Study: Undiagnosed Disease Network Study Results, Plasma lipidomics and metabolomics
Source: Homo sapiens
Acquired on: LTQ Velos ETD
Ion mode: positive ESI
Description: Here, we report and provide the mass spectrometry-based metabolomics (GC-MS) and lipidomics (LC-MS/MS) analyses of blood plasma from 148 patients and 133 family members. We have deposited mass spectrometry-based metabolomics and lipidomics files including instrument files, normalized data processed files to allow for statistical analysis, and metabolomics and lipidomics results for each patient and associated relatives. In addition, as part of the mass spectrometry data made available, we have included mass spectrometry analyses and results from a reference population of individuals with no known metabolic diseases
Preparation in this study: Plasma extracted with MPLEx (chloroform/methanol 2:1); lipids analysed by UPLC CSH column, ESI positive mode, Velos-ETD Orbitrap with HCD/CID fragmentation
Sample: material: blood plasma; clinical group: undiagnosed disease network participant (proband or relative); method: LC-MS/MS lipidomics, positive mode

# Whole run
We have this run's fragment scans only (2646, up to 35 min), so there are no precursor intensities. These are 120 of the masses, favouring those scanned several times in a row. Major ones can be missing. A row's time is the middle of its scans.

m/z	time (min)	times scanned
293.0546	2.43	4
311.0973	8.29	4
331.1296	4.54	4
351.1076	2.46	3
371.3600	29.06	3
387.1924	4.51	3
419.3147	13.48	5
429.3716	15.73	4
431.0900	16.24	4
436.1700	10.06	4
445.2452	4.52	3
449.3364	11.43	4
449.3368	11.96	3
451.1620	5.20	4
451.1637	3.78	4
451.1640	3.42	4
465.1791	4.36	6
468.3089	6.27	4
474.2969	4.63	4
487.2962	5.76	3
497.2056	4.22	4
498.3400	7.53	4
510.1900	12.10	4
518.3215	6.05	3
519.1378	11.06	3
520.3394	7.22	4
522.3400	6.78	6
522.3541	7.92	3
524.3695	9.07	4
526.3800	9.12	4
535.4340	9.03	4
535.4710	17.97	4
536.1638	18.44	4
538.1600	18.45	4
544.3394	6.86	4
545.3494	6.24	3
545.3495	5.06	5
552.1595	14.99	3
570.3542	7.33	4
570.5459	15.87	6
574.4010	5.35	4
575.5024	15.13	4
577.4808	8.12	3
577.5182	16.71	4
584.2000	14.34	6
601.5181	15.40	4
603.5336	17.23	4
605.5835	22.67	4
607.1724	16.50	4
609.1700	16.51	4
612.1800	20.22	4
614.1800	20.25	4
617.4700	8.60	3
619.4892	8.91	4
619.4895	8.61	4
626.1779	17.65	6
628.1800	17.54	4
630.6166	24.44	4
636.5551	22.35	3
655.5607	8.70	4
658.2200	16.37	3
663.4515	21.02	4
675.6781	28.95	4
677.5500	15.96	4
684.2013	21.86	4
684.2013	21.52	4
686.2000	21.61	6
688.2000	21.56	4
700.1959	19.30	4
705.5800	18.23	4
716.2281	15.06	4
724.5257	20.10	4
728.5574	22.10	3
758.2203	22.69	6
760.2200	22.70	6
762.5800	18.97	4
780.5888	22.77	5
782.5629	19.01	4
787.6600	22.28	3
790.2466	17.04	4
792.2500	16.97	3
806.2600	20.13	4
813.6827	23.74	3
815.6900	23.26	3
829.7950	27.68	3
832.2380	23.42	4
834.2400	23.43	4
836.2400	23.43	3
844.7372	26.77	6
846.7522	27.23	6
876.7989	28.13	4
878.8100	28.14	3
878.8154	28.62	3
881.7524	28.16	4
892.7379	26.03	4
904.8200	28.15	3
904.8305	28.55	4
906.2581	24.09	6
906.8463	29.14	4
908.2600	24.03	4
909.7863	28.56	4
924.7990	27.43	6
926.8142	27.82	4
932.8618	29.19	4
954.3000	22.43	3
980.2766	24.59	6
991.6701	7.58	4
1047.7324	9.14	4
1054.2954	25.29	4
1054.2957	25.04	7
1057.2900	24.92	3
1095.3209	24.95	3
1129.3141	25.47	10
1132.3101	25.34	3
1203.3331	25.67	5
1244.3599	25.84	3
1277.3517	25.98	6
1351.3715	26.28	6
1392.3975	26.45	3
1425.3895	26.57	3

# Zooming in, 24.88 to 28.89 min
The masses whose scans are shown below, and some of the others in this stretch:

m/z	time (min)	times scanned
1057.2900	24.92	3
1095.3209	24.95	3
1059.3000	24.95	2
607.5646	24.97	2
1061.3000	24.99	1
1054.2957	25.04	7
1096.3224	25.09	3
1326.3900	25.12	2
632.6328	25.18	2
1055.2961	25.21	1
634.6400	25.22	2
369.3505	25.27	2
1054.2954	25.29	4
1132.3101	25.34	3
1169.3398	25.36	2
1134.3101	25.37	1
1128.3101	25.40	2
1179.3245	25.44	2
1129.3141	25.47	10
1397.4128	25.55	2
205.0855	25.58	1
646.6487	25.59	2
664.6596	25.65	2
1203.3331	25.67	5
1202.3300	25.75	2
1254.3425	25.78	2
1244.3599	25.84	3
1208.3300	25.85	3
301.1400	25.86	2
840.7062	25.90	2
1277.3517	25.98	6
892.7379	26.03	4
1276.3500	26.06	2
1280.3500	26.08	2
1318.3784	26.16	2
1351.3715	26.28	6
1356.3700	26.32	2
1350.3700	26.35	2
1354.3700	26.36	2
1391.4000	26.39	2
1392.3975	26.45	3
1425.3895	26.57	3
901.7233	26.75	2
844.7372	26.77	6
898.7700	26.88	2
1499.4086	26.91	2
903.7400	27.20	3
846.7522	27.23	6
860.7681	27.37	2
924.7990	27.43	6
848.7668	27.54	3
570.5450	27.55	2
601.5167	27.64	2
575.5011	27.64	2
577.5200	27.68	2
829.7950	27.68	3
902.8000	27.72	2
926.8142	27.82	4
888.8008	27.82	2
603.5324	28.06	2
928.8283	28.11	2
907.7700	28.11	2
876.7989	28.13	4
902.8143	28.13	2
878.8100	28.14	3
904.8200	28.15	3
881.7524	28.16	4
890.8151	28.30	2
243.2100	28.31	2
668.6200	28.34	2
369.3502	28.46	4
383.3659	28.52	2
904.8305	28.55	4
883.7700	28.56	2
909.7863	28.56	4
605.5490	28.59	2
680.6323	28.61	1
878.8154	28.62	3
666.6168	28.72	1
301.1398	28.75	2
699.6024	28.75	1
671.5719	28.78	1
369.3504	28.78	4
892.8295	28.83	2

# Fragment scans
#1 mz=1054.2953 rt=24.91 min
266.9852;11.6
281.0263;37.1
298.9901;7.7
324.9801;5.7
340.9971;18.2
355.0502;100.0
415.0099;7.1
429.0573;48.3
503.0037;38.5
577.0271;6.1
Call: Reads as siloxane background ion. A better scan would help confirm this. Estimated probability 0.93.

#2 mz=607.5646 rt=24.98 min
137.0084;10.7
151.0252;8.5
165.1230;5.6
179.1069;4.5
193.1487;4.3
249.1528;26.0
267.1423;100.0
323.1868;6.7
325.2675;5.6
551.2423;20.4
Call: The ion is C39H75O4+. A better scan would help confirm this.

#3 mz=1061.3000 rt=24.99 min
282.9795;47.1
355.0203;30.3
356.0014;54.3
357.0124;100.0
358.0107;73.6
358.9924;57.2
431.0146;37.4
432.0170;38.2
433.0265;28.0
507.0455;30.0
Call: Reads as siloxane background ion. A better scan would help confirm this. Estimated probability 0.93.

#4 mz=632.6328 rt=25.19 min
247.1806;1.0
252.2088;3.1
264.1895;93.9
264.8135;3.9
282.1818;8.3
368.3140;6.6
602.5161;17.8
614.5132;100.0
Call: Tentative composition C42H82NO2+. A better scan would help confirm this. Some main peaks are unassigned, so the spectrum may be mixed.

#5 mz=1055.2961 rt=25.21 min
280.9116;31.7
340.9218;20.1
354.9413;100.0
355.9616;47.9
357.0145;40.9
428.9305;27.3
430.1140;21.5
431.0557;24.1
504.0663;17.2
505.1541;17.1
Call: Reads as siloxane background ion. A better scan would help confirm this. Estimated probability 0.93.

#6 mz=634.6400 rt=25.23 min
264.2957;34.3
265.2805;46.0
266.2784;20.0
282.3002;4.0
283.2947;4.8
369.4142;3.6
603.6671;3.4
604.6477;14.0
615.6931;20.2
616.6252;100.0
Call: Tentative composition C42H82NO2+. The selected precursor is its M+2 isotope peak.

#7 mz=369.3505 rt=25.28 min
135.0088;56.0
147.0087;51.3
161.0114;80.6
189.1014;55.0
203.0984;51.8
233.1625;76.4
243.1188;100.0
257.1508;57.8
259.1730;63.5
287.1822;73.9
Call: The ion is C27H45+. A better scan would help confirm this. Some main peaks are unassigned, so the spectrum may be mixed.

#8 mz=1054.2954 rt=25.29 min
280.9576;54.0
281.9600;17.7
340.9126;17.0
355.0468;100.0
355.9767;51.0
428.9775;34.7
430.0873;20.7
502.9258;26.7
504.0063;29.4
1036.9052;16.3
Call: Reads as siloxane background ion. A better scan would help confirm this. Estimated probability 0.93.

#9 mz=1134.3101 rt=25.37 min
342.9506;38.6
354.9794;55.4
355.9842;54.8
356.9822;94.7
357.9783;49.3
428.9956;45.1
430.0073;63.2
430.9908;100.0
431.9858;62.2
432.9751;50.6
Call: Reads as siloxane background ion. A better scan would help confirm this. Estimated probability 0.93.

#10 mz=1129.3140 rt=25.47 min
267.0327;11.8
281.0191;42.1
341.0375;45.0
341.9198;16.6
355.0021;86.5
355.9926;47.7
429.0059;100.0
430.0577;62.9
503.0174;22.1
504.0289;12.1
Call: Reads as siloxane background ion. A better scan would help confirm this. Estimated probability 0.93.

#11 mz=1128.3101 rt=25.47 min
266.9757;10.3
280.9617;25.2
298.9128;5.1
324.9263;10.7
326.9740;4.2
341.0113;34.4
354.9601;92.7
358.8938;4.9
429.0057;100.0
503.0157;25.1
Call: Reads as siloxane background ion. A better scan would help confirm this. Estimated probability 0.93.

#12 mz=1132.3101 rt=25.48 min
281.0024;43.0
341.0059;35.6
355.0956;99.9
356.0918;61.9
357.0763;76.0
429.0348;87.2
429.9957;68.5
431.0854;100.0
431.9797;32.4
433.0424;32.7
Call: Reads as siloxane background ion. A better scan would help confirm this. Estimated probability 0.93.

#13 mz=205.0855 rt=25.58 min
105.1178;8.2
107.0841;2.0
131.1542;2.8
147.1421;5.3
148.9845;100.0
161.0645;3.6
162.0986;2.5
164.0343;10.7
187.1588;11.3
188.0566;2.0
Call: Tentative composition C12H13O3+. A better scan would help confirm this. Some main peaks are unassigned, so the spectrum may be mixed.

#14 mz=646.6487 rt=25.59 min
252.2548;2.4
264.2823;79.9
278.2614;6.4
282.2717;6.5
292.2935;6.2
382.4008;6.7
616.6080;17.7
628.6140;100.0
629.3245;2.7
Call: Tentatively the lipid Cer 43:1;O2 (C43H85NO3, [M+H-H2O]+). A better scan would help confirm this. Estimated probability 0.65.
Peak formulas, by exact mass:
m/z 628.6140 C43H80O2+•

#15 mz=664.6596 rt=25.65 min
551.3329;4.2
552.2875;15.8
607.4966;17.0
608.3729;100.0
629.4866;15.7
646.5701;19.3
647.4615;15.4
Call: The ion is C43H86NO3+. A better scan would help confirm this. Some main peaks are unassigned, so the spectrum may be mixed.

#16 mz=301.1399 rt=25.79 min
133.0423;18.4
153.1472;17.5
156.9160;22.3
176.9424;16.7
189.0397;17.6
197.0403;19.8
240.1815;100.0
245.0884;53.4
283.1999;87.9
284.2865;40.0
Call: Tentative composition C16H22NaO4+. A better scan would help confirm this.

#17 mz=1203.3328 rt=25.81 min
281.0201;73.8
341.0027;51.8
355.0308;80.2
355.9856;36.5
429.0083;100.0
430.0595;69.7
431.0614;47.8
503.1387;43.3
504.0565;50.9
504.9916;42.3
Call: Reads as siloxane background ion. A better scan would help confirm this. Estimated probability 0.93.

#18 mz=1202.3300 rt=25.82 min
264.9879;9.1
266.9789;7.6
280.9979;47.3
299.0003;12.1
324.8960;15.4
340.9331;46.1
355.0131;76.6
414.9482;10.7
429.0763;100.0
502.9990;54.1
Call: Reads as siloxane background ion. A better scan would help confirm this. Estimated probability 0.93.

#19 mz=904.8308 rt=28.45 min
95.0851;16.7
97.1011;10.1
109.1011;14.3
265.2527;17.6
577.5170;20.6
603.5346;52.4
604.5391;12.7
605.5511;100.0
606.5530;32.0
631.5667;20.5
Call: Level 3: TG 54:2 | C57H106O6 | [M+NH4]+.
Peak formulas, by exact mass:
m/z 95.0851 C7H11+
m/z 97.1011 C7H13+
m/z 109.1011 C8H13+
m/z 265.2527 C18H33O+
m/z 577.5170 C37H69O4+
m/z 603.5346 C39H71O4+
m/z 605.5511 C39H73O4+
m/z 631.5667 C41H75O4+

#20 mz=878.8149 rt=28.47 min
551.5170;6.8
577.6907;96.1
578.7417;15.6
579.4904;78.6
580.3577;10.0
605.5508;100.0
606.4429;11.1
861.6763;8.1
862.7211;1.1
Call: Likely formula C55H104O6 ([M+NH4]+, ion C55H108NO6+).

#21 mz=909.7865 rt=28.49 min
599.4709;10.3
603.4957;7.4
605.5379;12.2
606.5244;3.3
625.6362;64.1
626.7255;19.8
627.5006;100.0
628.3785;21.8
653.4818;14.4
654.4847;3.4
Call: Appears at about the same time as scan 19, and the two masses fit one molecule, C57H106O6, as [M+NH4]+ there and [M+Na]+ here. So this ion is probably C57H106NaO6+.

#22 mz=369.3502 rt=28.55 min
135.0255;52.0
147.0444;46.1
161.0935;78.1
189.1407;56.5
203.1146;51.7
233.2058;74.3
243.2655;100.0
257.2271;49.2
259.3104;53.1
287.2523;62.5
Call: The ion is C27H45+. A better scan would help confirm this. Some main peaks are unassigned, so the spectrum may be mixed.

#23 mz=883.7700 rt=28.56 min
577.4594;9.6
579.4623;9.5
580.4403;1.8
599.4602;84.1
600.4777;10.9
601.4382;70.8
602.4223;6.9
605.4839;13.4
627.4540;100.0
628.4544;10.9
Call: Comes out with scan 20, and the two masses fit one molecule, C55H104O6, as [M+NH4]+ there and [M+Na]+ here. That would make the ion C55H104NaO6+.

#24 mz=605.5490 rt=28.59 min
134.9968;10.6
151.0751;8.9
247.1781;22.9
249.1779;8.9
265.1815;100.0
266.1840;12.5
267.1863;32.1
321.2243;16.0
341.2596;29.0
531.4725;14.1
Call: The ion is C39H73O4+. A better scan would help confirm this.

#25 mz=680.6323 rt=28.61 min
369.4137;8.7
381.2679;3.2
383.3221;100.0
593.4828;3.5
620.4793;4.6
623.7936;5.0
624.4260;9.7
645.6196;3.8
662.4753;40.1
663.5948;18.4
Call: Tentative composition C46H82NO2+. Another ion of the same compound would help confirm this.

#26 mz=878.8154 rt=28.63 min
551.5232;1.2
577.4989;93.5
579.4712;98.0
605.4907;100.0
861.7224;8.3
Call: Tentative composition C55H108NO6+. Some main peaks are unassigned, so the spectrum may be mixed.

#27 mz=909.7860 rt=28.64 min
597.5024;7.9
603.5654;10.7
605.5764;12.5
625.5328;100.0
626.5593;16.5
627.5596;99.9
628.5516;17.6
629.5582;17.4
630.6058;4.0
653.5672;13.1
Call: Comes out with scan 19, and together they fit one molecule, C57H106O6, as [M+NH4]+ there and [M+Na]+ here. The ion is then C57H106NaO6+.

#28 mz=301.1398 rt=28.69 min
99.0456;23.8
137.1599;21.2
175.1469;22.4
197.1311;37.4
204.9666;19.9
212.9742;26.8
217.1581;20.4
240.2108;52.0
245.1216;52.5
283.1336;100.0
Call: Tentative composition C16H22NaO4+. A better scan would help confirm this.

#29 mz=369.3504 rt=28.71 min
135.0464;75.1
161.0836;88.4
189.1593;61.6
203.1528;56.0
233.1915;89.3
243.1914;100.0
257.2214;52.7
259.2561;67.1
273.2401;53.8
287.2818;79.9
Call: The ion is C27H45+. A better scan would help confirm this. Some main peaks are unassigned, so the spectrum may be mixed.

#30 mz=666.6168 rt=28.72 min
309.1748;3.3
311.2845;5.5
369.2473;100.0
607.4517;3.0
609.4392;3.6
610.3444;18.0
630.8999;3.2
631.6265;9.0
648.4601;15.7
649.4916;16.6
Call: Tentative composition C45H80NO2+. A better scan would help confirm this. Some main peaks are unassigned, so the spectrum may be mixed.

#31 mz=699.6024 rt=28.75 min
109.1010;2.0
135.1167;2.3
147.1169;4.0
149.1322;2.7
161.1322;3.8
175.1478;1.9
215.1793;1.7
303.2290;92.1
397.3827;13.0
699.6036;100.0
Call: Likely SE 29:1/18:2, CCCCCC=CCC=CCCCCCCCC(=O)OC1CCC2(C)C(=CCC3C2CCC2(C)C(C(C)CCC(CC)C(C)C)CCC32)C1 or a close isomer (C47H80O2, [M+Na]+). Estimated probability 0.80. Likely class: Steroids and steroid derivatives.
Peak formulas, by exact mass:
m/z 147.1169 C11H15+
m/z 161.1322 C12H17+
m/z 303.2290 C18H32NaO2+
m/z 397.3827 C29H49+
m/z 699.6036 C47H80NaO2+ precursor

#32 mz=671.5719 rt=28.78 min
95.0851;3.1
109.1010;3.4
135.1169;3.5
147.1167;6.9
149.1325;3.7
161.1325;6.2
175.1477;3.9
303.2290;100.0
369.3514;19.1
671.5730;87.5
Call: Level 3: C45H76O2 | [M+Na]+ | CE 18:2 or isomer. (cholesteryl ester).
Peak formulas, by exact mass:
m/z 161.1325 C12H17+
m/z 303.2290 C18H32NaO2+
m/z 369.3514 C27H45+
m/z 671.5730 C45H76NaO2+ precursor

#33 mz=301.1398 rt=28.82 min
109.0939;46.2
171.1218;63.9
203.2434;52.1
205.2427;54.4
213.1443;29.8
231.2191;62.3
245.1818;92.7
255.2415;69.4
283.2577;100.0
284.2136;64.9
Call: Tentative composition C16H22NaO4+. A better scan would help confirm this. Some main peaks are unassigned, so the spectrum may be mixed.

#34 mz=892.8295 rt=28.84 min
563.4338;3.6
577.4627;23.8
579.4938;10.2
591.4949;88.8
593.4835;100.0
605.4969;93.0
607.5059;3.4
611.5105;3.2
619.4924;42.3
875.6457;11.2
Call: Tentative composition C56H110NO6+. Some main peaks are unassigned, so the spectrum may be mixed.

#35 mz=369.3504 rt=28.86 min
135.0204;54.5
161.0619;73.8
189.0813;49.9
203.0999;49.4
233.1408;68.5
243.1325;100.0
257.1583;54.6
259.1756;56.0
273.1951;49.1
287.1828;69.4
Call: The ion is C27H45+. A better scan would help confirm this. Some main peaks are unassigned, so the spectrum may be mixed.

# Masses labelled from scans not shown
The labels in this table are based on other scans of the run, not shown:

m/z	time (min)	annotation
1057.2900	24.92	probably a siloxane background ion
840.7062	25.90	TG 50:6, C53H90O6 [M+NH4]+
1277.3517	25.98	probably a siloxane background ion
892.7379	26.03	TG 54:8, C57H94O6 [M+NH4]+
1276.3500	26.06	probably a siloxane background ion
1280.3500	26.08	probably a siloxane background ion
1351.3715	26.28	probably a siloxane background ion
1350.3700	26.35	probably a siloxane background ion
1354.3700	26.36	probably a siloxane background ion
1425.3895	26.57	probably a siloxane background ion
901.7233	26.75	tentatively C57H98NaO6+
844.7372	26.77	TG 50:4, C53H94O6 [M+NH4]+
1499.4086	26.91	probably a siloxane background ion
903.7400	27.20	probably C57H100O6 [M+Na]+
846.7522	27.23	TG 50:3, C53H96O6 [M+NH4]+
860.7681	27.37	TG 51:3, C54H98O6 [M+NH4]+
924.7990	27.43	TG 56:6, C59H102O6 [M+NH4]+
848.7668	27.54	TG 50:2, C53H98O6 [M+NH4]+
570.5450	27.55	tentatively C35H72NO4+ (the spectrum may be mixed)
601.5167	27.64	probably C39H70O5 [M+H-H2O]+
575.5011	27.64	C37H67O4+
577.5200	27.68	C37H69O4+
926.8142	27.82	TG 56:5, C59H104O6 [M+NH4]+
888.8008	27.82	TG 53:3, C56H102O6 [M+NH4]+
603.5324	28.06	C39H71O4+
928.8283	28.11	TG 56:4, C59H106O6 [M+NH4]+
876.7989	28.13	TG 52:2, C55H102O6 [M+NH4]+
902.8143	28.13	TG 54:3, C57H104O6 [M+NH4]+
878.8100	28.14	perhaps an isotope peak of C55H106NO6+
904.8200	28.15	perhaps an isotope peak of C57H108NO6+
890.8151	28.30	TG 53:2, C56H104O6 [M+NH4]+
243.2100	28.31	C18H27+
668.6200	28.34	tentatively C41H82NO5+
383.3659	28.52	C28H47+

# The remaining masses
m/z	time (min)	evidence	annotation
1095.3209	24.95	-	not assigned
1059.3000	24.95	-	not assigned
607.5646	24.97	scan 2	probably C39H75O4+
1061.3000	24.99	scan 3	probably a siloxane background ion
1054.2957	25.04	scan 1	probably a siloxane background ion
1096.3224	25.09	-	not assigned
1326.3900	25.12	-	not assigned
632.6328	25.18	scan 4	tentatively C42H82NO2+ (the spectrum may be mixed)
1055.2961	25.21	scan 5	probably a siloxane background ion
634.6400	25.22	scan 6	perhaps an isotope peak of C42H82NO2+
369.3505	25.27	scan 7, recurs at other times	probably C27H45+ (the spectrum may be mixed) (perhaps background, or a peak's tail)
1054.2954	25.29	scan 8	probably a siloxane background ion
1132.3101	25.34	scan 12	probably a siloxane background ion
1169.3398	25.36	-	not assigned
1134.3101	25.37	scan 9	probably a siloxane background ion
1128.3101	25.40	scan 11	probably a siloxane background ion
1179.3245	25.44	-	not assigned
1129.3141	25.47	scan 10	probably a siloxane background ion
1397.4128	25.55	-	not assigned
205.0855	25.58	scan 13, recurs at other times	tentatively C12H13O3+ (the spectrum may be mixed) (perhaps background, or a peak's tail)
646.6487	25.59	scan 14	tentatively Cer 43:1;O2, C43H85NO3 [M+H-H2O]+
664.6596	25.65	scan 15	probably C43H86NO3+ (the spectrum may be mixed)
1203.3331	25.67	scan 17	probably a siloxane background ion
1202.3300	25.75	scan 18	probably a siloxane background ion
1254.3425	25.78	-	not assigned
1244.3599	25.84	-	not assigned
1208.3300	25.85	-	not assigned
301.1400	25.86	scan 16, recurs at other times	tentatively C16H22NaO4+ (perhaps background, or a peak's tail)
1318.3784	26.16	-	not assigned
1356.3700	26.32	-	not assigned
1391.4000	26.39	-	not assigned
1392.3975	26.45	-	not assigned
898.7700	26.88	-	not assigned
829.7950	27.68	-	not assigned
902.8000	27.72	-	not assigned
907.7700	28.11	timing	probably [M+Na]+ of the molecule that gives 902.8143 (TG 54:3)
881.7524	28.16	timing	probably [M+Na]+ of the molecule that gives 876.7989 (TG 52:2)
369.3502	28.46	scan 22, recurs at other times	probably C27H45+ (the spectrum may be mixed) (perhaps background, or a peak's tail)
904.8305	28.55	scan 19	TG 54:2, C57H106O6 [M+NH4]+
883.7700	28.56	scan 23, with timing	probably [M+Na]+ of the molecule that gives 878.8154 (C55H104O6)
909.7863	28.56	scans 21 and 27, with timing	probably [M+Na]+ of the molecule that gives 904.8305 (TG 54:2)
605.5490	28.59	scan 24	probably C39H73O4+
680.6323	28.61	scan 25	tentatively C46H82NO2+
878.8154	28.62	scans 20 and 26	probably C55H104O6 [M+NH4]+
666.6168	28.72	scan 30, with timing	probably [M+NH4]+ of the molecule that gives 671.5719 (tentatively CE 18:2 or an isomer)
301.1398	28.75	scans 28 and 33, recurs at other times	tentatively C16H22NaO4+ (perhaps background, or a peak's tail)
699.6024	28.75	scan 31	likely SE 29:1/18:2 or an isomer, C47H80O2 [M+Na]+
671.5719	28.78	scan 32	tentatively CE 18:2 or an isomer, C45H76O2 [M+Na]+
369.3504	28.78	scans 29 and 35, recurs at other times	probably C27H45+ (the spectrum may be mixed) (perhaps background, or a peak's tail)
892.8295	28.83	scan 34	tentatively C56H110NO6+ (the spectrum may be mixed)

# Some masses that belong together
- At 28.13 min, 2 masses probably come from one molecule, TG 52:2 (C55H102O6): 876.7989 [M+NH4]+ and 881.7524 [M+Na]+.
- At 28.13 min, 2 masses probably come from one molecule, TG 54:3 (C57H104O6): 902.8143 [M+NH4]+ and 907.7700 [M+Na]+.
- At 28.55 min, 2 masses probably come from one molecule, TG 54:2 (C57H106O6): 904.8305 [M+NH4]+ and 909.7863 [M+Na]+.
- At 28.62 min, 2 masses probably come from one molecule, C55H104O6: 878.8154 [M+NH4]+ and 883.7700 [M+Na]+.
- At 28.78 min, 2 masses probably come from one molecule, tentatively CE 18:2 or an isomer (C45H76O2): 671.5719 [M+Na]+ and 666.6168 [M+NH4]+.